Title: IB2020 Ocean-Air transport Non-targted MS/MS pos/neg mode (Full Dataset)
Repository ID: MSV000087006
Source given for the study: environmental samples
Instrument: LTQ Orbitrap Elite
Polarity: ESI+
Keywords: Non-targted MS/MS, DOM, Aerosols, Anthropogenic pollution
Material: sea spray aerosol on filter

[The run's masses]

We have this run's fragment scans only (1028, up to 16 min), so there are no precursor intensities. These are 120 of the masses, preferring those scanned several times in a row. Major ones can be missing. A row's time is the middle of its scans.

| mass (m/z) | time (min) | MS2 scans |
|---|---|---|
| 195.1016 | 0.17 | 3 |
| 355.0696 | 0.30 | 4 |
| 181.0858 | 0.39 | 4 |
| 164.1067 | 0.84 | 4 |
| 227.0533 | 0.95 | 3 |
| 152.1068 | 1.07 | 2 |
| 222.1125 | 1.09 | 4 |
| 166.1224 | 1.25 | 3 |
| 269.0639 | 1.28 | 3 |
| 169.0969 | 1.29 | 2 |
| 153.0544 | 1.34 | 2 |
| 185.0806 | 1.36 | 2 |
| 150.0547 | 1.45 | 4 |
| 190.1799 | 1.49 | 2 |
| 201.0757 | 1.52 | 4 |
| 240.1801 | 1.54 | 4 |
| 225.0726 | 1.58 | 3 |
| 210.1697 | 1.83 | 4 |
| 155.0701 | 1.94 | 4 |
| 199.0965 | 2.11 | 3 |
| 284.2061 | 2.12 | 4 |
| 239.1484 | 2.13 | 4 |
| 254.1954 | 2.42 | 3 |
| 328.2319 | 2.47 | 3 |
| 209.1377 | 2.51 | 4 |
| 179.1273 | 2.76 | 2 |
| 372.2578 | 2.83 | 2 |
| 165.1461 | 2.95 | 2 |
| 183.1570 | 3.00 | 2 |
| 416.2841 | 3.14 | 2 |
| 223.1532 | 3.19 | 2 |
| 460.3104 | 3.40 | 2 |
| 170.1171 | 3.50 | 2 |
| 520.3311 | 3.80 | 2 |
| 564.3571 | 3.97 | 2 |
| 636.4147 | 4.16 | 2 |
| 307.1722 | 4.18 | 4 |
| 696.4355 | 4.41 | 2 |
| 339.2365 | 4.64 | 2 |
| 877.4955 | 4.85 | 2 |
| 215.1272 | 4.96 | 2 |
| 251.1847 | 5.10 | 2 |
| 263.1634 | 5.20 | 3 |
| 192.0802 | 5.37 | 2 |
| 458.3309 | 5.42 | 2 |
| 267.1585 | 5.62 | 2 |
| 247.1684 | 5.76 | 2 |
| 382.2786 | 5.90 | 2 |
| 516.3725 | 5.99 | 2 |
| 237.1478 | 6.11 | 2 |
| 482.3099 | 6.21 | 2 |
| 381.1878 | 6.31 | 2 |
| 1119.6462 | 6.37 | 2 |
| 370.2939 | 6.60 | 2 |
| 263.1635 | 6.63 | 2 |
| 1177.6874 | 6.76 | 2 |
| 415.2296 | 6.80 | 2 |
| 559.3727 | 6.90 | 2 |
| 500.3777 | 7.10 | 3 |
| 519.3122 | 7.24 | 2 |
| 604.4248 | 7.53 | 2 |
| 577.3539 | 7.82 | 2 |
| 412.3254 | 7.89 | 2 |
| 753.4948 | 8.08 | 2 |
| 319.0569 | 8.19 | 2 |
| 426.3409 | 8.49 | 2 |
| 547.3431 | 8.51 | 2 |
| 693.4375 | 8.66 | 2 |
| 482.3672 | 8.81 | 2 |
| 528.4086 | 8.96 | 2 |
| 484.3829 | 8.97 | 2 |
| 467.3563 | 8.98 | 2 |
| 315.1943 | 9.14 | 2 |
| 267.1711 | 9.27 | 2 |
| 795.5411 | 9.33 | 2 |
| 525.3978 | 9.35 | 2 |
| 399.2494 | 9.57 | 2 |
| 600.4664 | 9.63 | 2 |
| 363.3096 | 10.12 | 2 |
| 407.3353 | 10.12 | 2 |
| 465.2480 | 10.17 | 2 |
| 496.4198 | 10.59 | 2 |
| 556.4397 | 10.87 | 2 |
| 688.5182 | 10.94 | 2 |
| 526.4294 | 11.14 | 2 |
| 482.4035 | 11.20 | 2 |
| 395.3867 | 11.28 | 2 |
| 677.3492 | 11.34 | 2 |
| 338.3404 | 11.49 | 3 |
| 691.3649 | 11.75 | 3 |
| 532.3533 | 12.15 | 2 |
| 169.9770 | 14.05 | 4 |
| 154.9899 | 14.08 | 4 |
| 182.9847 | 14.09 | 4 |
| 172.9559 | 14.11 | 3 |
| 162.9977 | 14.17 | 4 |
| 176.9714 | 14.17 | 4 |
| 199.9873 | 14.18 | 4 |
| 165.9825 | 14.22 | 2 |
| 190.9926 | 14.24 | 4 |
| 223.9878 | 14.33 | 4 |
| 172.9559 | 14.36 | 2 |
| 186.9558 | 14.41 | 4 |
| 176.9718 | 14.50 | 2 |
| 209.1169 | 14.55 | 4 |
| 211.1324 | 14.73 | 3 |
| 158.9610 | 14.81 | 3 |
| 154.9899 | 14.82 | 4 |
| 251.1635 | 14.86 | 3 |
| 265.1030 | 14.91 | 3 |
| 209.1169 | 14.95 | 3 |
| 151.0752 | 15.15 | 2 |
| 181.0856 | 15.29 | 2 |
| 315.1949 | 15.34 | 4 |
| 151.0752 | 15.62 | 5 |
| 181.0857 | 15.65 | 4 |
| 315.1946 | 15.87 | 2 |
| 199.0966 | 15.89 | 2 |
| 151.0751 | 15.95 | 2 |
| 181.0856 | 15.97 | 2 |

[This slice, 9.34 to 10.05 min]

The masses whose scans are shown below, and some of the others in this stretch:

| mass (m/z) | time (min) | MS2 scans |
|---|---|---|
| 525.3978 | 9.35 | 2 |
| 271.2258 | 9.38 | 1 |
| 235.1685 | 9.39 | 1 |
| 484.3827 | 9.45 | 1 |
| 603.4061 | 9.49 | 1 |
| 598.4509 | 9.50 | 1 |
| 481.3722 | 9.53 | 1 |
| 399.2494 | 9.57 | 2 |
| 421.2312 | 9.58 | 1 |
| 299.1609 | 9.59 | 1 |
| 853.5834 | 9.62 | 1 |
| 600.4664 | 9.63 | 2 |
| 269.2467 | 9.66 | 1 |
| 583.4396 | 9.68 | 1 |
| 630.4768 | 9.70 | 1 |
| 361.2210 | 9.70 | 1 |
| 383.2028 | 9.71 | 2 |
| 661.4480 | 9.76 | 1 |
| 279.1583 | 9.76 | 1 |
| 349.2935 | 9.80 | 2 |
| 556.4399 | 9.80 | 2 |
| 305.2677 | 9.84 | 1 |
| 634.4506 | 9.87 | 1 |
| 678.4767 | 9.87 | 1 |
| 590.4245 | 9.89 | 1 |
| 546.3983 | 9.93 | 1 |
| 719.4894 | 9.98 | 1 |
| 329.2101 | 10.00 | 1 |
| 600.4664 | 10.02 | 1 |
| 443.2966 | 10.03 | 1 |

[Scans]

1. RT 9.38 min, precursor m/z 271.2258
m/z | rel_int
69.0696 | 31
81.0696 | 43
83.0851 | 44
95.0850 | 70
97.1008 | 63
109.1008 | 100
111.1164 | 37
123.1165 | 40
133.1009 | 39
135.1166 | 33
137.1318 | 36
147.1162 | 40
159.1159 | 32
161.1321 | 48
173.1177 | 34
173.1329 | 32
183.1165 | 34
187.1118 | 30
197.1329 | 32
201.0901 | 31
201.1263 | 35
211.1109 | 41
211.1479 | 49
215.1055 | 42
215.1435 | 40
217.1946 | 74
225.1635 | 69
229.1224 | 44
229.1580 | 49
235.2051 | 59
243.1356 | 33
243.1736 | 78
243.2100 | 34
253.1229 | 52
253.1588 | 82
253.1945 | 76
Best ion formula, uncertain: C16H31O3+. A better scan would help confirm this.

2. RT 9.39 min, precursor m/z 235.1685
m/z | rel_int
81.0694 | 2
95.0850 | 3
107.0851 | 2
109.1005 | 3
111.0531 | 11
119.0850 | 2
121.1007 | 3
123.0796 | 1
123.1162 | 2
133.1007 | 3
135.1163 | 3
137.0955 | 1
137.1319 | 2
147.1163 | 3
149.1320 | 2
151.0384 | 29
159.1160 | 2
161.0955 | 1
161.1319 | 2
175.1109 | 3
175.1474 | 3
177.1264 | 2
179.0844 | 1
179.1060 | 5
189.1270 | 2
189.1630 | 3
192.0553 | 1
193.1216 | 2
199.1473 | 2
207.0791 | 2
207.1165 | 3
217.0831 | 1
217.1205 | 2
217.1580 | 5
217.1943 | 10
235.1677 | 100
Ion C15H23O2+, likely [M+H]+ of C15H22O2; structure open.

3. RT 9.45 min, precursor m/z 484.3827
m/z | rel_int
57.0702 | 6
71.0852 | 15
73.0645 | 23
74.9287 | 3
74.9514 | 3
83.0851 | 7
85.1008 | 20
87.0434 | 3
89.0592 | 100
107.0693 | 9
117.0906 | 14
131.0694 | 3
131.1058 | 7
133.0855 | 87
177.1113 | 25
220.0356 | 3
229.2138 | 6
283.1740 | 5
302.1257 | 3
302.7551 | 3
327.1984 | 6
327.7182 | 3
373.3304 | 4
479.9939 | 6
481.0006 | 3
Tentatively CCCCCCCCCCOCCOCCOCCOCCOCCOCCOCCO or a related isomer (C24H50O8, [M+NH4]+). (p = 0.65). Likely class: Organooxygen compounds.
Fragment ions:
- 373.3304 = C22H45O4+
- 283.1740 = C12H27O7+
- 177.1113 = C8H17O4+
- 133.0855 = C6H13O3+
- 131.1058 = C7H15O2+
- 117.0906 = C6H13O2+
- 107.0693 = C4H11O3+
- 89.0592 = C4H9O2+
- 85.1008 = C6H13+
- 83.0851 = C6H11+
- 73.0645 = C4H9O+
- 71.0852 = C5H11+
- 57.0702 = C4H9+

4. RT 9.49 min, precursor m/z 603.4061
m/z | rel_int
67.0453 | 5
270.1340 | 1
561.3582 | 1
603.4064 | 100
Best ion formula, uncertain: C32H59O10+. A better scan would help confirm this.

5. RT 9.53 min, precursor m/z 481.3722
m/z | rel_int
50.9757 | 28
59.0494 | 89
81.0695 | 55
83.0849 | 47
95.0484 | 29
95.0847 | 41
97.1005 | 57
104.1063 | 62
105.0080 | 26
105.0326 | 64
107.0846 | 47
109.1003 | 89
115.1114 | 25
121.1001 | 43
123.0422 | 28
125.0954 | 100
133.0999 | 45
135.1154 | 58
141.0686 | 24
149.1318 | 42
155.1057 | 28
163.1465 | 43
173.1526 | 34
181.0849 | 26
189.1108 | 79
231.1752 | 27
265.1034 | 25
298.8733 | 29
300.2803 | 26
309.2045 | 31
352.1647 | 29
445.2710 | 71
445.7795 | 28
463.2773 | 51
Ion C25H53O8+, likely [M+H]+ of C25H52O8; structure open. (p = 0.89). Likely class: Organooxygen compounds. A better scan would help confirm this.
Candidates for C25H52O8 [M+H]+, with the chance of each:
- CCCCOCC(C)OCC(C)OCC(C)OCC(C)OCC(C)OCC(C)OCC(C)O: 17%
- CCCCOC(C)COC(C)COC(C)COC(C)COC(C)COC(C)COC(C)CO: 7%
- CCC(C)OCC(C)OCC(C)OCC(C)OCC(C)OCC(C)OCC(C)OCC(C)O: 5%
- CC(C)COC(C)COC(C)COC(C)COC(C)COC(C)COC(C)COC(C)CO: 4%
- other: 67%
Fragment ions:
- 300.2803 = C22H36+•
- 189.1108 = C9H17O4+
- 181.0849 = C10H13O3+
- 173.1526 = C10H21O2+
- 155.1057 = C9H15O2+
- 149.1318 = C11H17+
- 141.0686 = C11H9+
- 135.1154 = C10H15+
- 133.0999 = C10H13+
- 125.0954 = C8H13O+
- 121.1001 = C9H13+
- 115.1114 = C7H15O+
- 109.1003 = C8H13+
- 107.0846 = C8H11+
- 105.0326 = C7H5O+
- 97.1005 = C7H13+
- 95.0847 = C7H11+
- 95.0484 = C6H7O+
- 83.0849 = C6H11+
- 81.0695 = C6H9+
- 59.0494 = C3H7O+

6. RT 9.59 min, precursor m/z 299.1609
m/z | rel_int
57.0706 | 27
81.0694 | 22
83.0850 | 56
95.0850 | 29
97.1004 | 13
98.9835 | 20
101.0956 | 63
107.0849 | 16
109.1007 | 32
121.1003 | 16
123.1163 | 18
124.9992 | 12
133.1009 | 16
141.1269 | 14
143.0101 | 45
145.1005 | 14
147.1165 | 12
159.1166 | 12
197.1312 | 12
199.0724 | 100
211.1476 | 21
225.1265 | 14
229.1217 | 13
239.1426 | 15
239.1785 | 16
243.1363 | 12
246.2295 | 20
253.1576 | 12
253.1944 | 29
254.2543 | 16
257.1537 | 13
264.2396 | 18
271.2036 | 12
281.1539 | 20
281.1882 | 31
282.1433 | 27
[M+H]+ of C12H27O6P; best candidate, uncertain: Bis(2-butoxyethyl) hydrogen phosphate, CCCCOCCOP(=O)(O)OCCOCCCC. (p = 0.67). Likely class: Organic phosphoric acids and derivatives.
Candidates for C12H27O6P [M+H]+, with the chance of each:
- Bis(2-butoxyethyl) hydrogen phosphate, CCCCOCCOP(=O)(O)OCCOCCCC: 67%
- other: 33%
Fragment ions:
- 199.0724 = C6H16O5P+
- 159.1166 = C12H15+
- 147.1165 = C11H15+
- 145.1005 = C11H13+
- 143.0101 = C2H8O5P+
- 141.1269 = C9H17O+
- 133.1009 = C10H13+
- 124.9992 = C2H6O4P+
- 123.1163 = C9H15+
- 121.1003 = C9H13+
- 109.1007 = C8H13+
- 107.0849 = C8H11+
- 101.0956 = C6H13O+
- 98.9835 = H4O4P+
- 97.1004 = C7H13+
- 95.0850 = C7H11+
- 83.0850 = C6H11+
- 81.0694 = C6H9+
- 57.0706 = C4H9+

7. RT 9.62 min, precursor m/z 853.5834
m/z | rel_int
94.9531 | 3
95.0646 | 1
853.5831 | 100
Ion formula C42H86NaO15+; adduct and structure open. This ion alone may not settle the call.

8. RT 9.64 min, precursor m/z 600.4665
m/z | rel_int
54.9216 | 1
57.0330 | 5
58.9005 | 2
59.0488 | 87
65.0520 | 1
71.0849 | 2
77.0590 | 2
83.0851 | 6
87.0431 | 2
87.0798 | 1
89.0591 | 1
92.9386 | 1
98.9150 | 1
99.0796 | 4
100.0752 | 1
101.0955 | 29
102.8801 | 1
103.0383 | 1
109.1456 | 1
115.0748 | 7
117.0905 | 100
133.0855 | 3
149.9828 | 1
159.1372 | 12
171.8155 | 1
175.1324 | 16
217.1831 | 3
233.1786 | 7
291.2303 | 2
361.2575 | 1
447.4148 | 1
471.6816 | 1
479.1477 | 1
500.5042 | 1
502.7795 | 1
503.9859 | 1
Ion C30H66NO10+, likely [M+NH4]+ of C30H62O10; structure open. (p = 0.90). Likely class: Organooxygen compounds.
Fragment ions:
- 175.1324 = C9H19O3+
- 159.1372 = C9H19O2+
- 117.0905 = C6H13O2+
- 115.0748 = C6H11O2+
- 101.0955 = C6H13O+
- 83.0851 = C6H11+
- 59.0488 = C3H7O+
- 57.0330 = C3H5O+

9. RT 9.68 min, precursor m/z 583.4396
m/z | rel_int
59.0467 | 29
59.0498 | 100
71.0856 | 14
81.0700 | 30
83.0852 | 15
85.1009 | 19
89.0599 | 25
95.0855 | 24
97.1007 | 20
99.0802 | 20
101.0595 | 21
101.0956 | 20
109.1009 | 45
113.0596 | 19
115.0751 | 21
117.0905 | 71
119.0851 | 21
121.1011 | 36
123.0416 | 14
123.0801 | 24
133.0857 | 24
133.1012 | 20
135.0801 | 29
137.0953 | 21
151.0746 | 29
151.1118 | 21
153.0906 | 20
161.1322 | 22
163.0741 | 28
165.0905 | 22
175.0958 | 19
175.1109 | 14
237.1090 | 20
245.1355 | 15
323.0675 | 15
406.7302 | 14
Polidocanol, CCCCCCCCCCCCOCCOCCOCCOCCOCCOCCOCCOCCOCCO or a close isomer (C30H62O10, [M+H]+). (p = 1.00).
Fragment ions:
- 175.1109 = C12H15O+
- 175.0958 = C8H15O4+
- 165.0905 = C10H13O2+
- 163.0741 = C10H11O2+
- 161.1322 = C12H17+
- 153.0906 = C9H13O2+
- 151.1118 = C10H15O+
- 151.0746 = C9H11O2+
- 137.0953 = C9H13O+
- 135.0801 = C9H11O+
- 133.1012 = C10H13+
- 133.0857 = C6H13O3+
- 123.0801 = C8H11O+
- 121.1011 = C9H13+
- 119.0851 = C9H11+
- 117.0905 = C6H13O2+
- 115.0751 = C6H11O2+
- 113.0596 = C6H9O2+
- 109.1009 = C8H13+
- 101.0956 = C6H13O+
- 101.0595 = C5H9O2+
- 99.0802 = C6H11O+
- 97.1007 = C7H13+
- 95.0855 = C7H11+
- 89.0599 = C4H9O2+
- 85.1009 = C6H13+
- 83.0852 = C6H11+
- 81.0700 = C6H9+
- 71.0856 = C5H11+
- 59.0498 = C3H7O+

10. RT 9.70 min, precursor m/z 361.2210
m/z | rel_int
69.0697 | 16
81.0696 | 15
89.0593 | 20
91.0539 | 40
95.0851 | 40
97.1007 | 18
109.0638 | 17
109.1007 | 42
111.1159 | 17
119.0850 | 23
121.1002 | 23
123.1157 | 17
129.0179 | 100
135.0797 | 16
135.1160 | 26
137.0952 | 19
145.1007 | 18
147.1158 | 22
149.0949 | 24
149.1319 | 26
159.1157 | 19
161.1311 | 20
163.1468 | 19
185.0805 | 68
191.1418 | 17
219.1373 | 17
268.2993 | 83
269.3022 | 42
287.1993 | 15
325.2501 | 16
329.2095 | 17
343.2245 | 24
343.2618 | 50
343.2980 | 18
Likely Tributyl citrate, CCCCOC(=O)CC(O)(CC(=O)OCCCC)C(=O)OCCCC or a close isomer (C18H32O7, [M+H]+). (p = 0.88). Likely class: Carboxylic acids and derivatives. A better scan would help confirm this.
Candidates for C18H32O7 [M+H]+, with the chance of each:
- Tributyl citrate, CCCCOC(=O)CC(O)(CC(=O)OCCCC)C(=O)OCCCC: 24%
- tris(2-methylpropyl) 2-hydroxypropane-1,2,3-tricarboxylate, CC(C)COC(=O)CC(O)(CC(=O)OCC(C)C)C(=O)OCC(C)C: 3%
- other: 73%
Fragment ions:
- 191.1418 = C13H19O+
- 185.0805 = C9H13O4+
- 163.1468 = C12H19+
- 161.1311 = C12H17+
- 159.1157 = C12H15+
- 149.1319 = C11H17+
- 149.0949 = C10H13O+
- 147.1158 = C11H15+
- 145.1007 = C11H13+
- 137.0952 = C9H13O+
- 135.1160 = C10H15+
- 135.0797 = C9H11O+
- 129.0179 = C5H5O4+
- 123.1157 = C9H15+
- 121.1002 = C9H13+
- 119.0850 = C9H11+
- 111.1159 = C8H15+
- 109.1007 = C8H13+
- 109.0638 = C7H9O+
- 97.1007 = C7H13+
- 95.0851 = C7H11+
- 91.0539 = C7H7+
- 89.0593 = C4H9O2+
- 81.0696 = C6H9+
- 69.0697 = C5H9+

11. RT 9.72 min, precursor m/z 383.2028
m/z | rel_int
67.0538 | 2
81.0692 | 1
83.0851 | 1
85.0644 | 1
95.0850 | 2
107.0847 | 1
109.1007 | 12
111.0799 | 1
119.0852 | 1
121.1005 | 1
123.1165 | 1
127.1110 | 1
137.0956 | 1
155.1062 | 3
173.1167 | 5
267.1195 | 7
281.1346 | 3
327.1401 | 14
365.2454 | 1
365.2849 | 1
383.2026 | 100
Appears at about the same time as scan 10, and together they fit one molecule, C18H32O7, as [M+H]+ there and [M+Na]+ here. [M+Na]+ of C18H32O7, probably Tributyl citrate, CCCCOC(=O)CC(O)(CC(=O)OCCCC)C(=O)OCCCC. (p = 0.78). Likely class: Carboxylic acids and derivatives.
Candidates for C18H32O7 [M+Na]+, with the chance of each:
- Tributyl citrate, CCCCOC(=O)CC(O)(CC(=O)OCCCC)C(=O)OCCCC: 78%
- tris(2-methylpropyl) 2-hydroxypropane-1,2,3-tricarboxylate, CC(C)COC(=O)CC(O)(CC(=O)OCC(C)C)C(=O)OCC(C)C: 6%
- other: 16%
Fragment ions:
- 383.2026 = precursor
- 327.1401 = C14H24NaO7+ (C4H8 lost)
- 281.1346 = C13H22NaO5+
- 267.1195 = C12H20NaO5+
- 173.1167 = C9H17O3+
- 155.1062 = C9H15O2+
- 137.0956 = C9H13O+
- 127.1110 = C8H15O+
- 123.1165 = C9H15+
- 121.1005 = C9H13+
- 119.0852 = C9H11+
- 111.0799 = C7H11O+
- 109.1007 = C8H13+
- 107.0847 = C8H11+
- 95.0850 = C7H11+
- 83.0851 = C6H11+
- 81.0692 = C6H9+
- 67.0538 = C5H7+

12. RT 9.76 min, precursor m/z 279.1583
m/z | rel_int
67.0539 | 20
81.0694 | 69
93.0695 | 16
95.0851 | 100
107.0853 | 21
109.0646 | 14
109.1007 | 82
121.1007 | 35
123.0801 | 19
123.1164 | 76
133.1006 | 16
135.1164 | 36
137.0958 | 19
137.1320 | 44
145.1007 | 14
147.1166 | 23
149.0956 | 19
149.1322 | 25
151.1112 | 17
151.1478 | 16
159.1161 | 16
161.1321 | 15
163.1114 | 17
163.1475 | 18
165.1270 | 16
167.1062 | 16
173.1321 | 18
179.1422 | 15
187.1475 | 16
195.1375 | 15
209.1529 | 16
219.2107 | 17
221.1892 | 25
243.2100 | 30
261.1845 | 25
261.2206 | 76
Ion C16H23O4+, likely [M+H]+ of C16H22O4; structure open. (p = 0.75).
Fragment ions:
- 209.1529 = C13H21O2+ (C3H2O2 lost)
- 195.1375 = C12H19O2+ (C4H4O2 lost)
- 187.1475 = C14H19+ (C2H4O4 lost)
- 179.1422 = C12H19O+
- 173.1321 = C13H17+
- 167.1062 = C10H15O2+
- 165.1270 = C11H17O+
- 163.1475 = C12H19+
- 163.1114 = C11H15O+
- 161.1321 = C12H17+
- 159.1161 = C12H15+
- 151.1478 = C11H19+
- 151.1112 = C10H15O+
- 149.1322 = C11H17+
- 149.0956 = C10H13O+
- 147.1166 = C11H15+
- 145.1007 = C11H13+
- 137.1320 = C10H17+
- 137.0958 = C9H13O+
- 135.1164 = C10H15+
- 133.1006 = C10H13+
- 123.1164 = C9H15+
- 123.0801 = C8H11O+
- 121.1007 = C9H13+
- 109.1007 = C8H13+
- 109.0646 = C7H9O+
- 107.0853 = C8H11+
- 95.0851 = C7H11+
- 93.0695 = C7H9+
- 81.0694 = C6H9+
- 67.0539 = C5H7+

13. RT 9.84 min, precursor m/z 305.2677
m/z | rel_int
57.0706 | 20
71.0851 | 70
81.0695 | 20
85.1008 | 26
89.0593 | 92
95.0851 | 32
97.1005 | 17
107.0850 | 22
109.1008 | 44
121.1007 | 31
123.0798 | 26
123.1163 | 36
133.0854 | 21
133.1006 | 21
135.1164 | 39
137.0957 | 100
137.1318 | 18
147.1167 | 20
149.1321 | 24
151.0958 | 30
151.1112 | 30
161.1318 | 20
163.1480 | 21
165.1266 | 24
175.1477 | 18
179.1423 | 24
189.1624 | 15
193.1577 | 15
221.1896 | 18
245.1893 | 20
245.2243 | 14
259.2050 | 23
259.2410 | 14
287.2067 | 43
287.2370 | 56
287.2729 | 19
Ion C17H37O4+, likely [M+H]+ of C17H36O4; structure open. A better scan would help confirm this. (p = 0.86).
Candidates for C17H36O4 [M+H]+, with the chance of each:
- 2-[2-(2-undecoxyethoxy)ethoxy]ethanol, CCCCCCCCCCCOCCOCCOCCO: 16%
- other: 84%
Fragment ions:
- 221.1896 = C15H25O+
- 189.1624 = C14H21+
- 165.1266 = C11H17O+
- 163.1480 = C12H19+
- 161.1318 = C12H17+
- 151.1112 = C10H15O+
- 151.0958 = C6H15O4+
- 149.1321 = C11H17+
- 147.1167 = C11H15+
- 137.1318 = C10H17+
- 137.0957 = C9H13O+
- 135.1164 = C10H15+
- 133.1006 = C10H13+
- 123.1163 = C9H15+
- 123.0798 = C8H11O+
- 121.1007 = C9H13+
- 109.1008 = C8H13+
- 107.0850 = C8H11+
- 97.1005 = C7H13+
- 95.0851 = C7H11+
- 85.1008 = C6H13+
- 81.0695 = C6H9+
- 71.0851 = C5H11+
- 57.0706 = C4H9+

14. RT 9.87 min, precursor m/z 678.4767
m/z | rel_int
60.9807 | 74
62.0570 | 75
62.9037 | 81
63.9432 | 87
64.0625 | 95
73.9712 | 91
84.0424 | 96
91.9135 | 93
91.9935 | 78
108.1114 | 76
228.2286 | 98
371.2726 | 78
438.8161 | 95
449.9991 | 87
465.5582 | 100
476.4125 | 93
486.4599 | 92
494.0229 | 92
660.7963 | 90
Ion formula C35H68NO11+; adduct and structure open. A better scan would help confirm this.

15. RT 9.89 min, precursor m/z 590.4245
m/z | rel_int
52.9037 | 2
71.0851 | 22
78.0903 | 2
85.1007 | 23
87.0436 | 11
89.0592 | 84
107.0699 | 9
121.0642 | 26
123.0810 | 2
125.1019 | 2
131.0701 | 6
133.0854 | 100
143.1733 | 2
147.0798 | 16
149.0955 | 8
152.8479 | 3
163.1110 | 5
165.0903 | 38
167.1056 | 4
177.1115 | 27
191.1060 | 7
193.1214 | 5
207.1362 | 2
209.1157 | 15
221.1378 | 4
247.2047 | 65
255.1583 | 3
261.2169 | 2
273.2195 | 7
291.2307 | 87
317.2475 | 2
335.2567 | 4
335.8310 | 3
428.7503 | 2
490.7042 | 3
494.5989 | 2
Tentatively CCCCCCCCCc1ccc(OCCOCCOCCOCCOCCOCCOCCOCCO)cc1 or a related isomer (C31H56O9, [M+NH4]+). (p = 0.52). Likely class: Phenol ethers.
Candidates for C31H56O9 [M+NH4]+, with the chance of each:
- CCCCCCCCCc1ccc(OCCOCCOCCOCCOCCOCCOCCOCCO)cc1: 30%
- CCCCCCC(C)(C)c1ccc(OCCOCCOCCOCCOCCOCCOCCOCCO)cc1: 20%
- other: 50%
Fragment ions:
- 291.2307 = C19H31O2+
- 273.2195 = C19H29O+
- 247.2047 = C17H27O+
- 209.1157 = C12H17O3+
- 193.1214 = C12H17O2+
- 191.1060 = C12H15O2+
- 165.0903 = C10H13O2+
- 163.1110 = C11H15O+
- 149.0955 = C10H13O+
- 147.0798 = C10H11O+
- 131.0701 = C6H11O3+
- 121.0642 = C8H9O+
- 107.0699 = C4H11O3+
- 87.0436 = C4H7O2+
- 85.1007 = C6H13+
- 71.0851 = C5H11+

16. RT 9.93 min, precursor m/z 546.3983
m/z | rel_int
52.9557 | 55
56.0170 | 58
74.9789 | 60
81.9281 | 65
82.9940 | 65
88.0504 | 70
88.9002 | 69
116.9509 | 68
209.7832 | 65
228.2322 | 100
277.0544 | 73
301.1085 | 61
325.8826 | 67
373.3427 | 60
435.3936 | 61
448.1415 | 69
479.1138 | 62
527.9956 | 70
Ion formula C29H56NO8+; adduct and structure open. A better scan would help confirm this.

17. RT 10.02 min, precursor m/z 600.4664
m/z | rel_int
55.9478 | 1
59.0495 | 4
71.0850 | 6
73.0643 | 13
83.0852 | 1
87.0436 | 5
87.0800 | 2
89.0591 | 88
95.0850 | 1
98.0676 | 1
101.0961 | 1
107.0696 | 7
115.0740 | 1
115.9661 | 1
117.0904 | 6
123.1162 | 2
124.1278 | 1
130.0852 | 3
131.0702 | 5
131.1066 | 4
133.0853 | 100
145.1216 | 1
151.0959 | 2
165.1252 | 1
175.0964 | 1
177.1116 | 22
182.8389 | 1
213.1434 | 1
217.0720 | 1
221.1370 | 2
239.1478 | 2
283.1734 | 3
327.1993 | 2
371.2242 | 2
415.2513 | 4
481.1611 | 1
Likely Polidocanol, CCCCCCCCCCCCOCCOCCOCCOCCOCCOCCOCCOCCOCCO or a close isomer (C30H62O10, [M+NH4]+). (p = 0.85). Likely class: Organooxygen compounds.
Fragment ions:
- 177.1116 = C8H17O4+
- 133.0853 = C6H13O3+
- 131.1066 = C7H15O2+
- 131.0702 = C6H11O3+
- 117.0904 = C6H13O2+
- 107.0696 = C4H11O3+
- 89.0591 = C4H9O2+
- 87.0436 = C4H7O2+
- 73.0643 = C4H9O+
- 71.0850 = C5H11+
- 59.0495 = C3H7O+

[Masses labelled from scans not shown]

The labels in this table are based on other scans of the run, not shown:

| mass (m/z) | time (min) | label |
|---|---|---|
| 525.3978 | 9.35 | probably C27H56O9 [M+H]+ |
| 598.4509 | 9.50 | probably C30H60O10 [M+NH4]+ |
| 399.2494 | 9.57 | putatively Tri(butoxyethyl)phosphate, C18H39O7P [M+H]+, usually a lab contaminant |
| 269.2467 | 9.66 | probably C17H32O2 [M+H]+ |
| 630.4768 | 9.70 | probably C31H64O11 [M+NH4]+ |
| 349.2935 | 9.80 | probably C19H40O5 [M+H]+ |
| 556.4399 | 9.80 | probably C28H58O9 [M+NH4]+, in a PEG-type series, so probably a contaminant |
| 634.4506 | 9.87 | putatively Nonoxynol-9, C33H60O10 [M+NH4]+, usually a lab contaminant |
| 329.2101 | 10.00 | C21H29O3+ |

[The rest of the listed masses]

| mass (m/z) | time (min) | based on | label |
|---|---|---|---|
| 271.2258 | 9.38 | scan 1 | tentatively C16H31O3+ |
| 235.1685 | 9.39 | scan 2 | probably C15H22O2 [M+H]+ |
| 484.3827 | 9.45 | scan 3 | tentatively CCCCCCCCCCOCCOCCOCCOCCOCCOCCOCCO or an isomer, C24H50O8 [M+NH4]+, usually a lab contaminant |
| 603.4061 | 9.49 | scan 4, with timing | tentatively C32H59O10+, though it may just be [M+Na]+ of the molecule that gives 598.4509 (C30H60O10) |
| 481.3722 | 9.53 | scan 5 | probably C25H52O8 [M+H]+ |
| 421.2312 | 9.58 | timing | probably [M+Na]+ of the molecule that gives 399.2494 (putatively Tri(butoxyethyl)phosphate), usually a lab contaminant |
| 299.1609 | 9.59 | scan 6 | tentatively Bis(2-butoxyethyl) hydrogen phosphate, C12H27O6P [M+H]+, usually a lab contaminant |
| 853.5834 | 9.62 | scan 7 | probably C42H86NaO15+ |
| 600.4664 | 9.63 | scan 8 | probably C30H62O10 [M+NH4]+, in a PEG-type series, so probably a contaminant |
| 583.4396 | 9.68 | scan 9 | Polidocanol or an isomer, C30H62O10 [M+H]+, usually a lab contaminant |
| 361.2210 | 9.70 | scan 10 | likely Tributyl citrate or an isomer, C18H32O7 [M+H]+, usually a lab contaminant |
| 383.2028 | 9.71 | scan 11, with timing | probably [M+Na]+ of the molecule that gives 361.2210 (likely Tributyl citrate or an isomer), usually a lab contaminant |
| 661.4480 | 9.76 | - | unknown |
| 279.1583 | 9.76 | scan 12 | probably C16H22O4 [M+H]+ |
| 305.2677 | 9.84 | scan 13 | probably C17H36O4 [M+H]+ |
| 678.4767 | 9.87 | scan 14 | probably C35H68NO11+ |
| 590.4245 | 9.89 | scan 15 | tentatively CCCCCCCCCc1ccc(OCCOCCOCCOCCOCCOCCOCCOCCO)cc1 or an isomer, C31H56O9 [M+NH4]+, usually a lab contaminant |
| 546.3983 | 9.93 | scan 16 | probably C29H56NO8+ |
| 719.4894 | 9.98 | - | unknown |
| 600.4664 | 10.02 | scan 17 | likely Polidocanol or an isomer, C30H62O10 [M+NH4]+, usually a lab contaminant |
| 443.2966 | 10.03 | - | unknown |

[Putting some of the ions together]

- At 9.57 min, 2 masses probably come from one molecule, putatively Tri(butoxyethyl)phosphate (C18H39O7P), usually a lab contaminant: 399.2494 [M+H]+ and 421.2312 [M+Na]+.
- At 9.70 min, 2 masses probably come from one molecule, likely Tributyl citrate or an isomer (C18H32O7), usually a lab contaminant: 361.2210 [M+H]+ and 383.2028 [M+Na]+.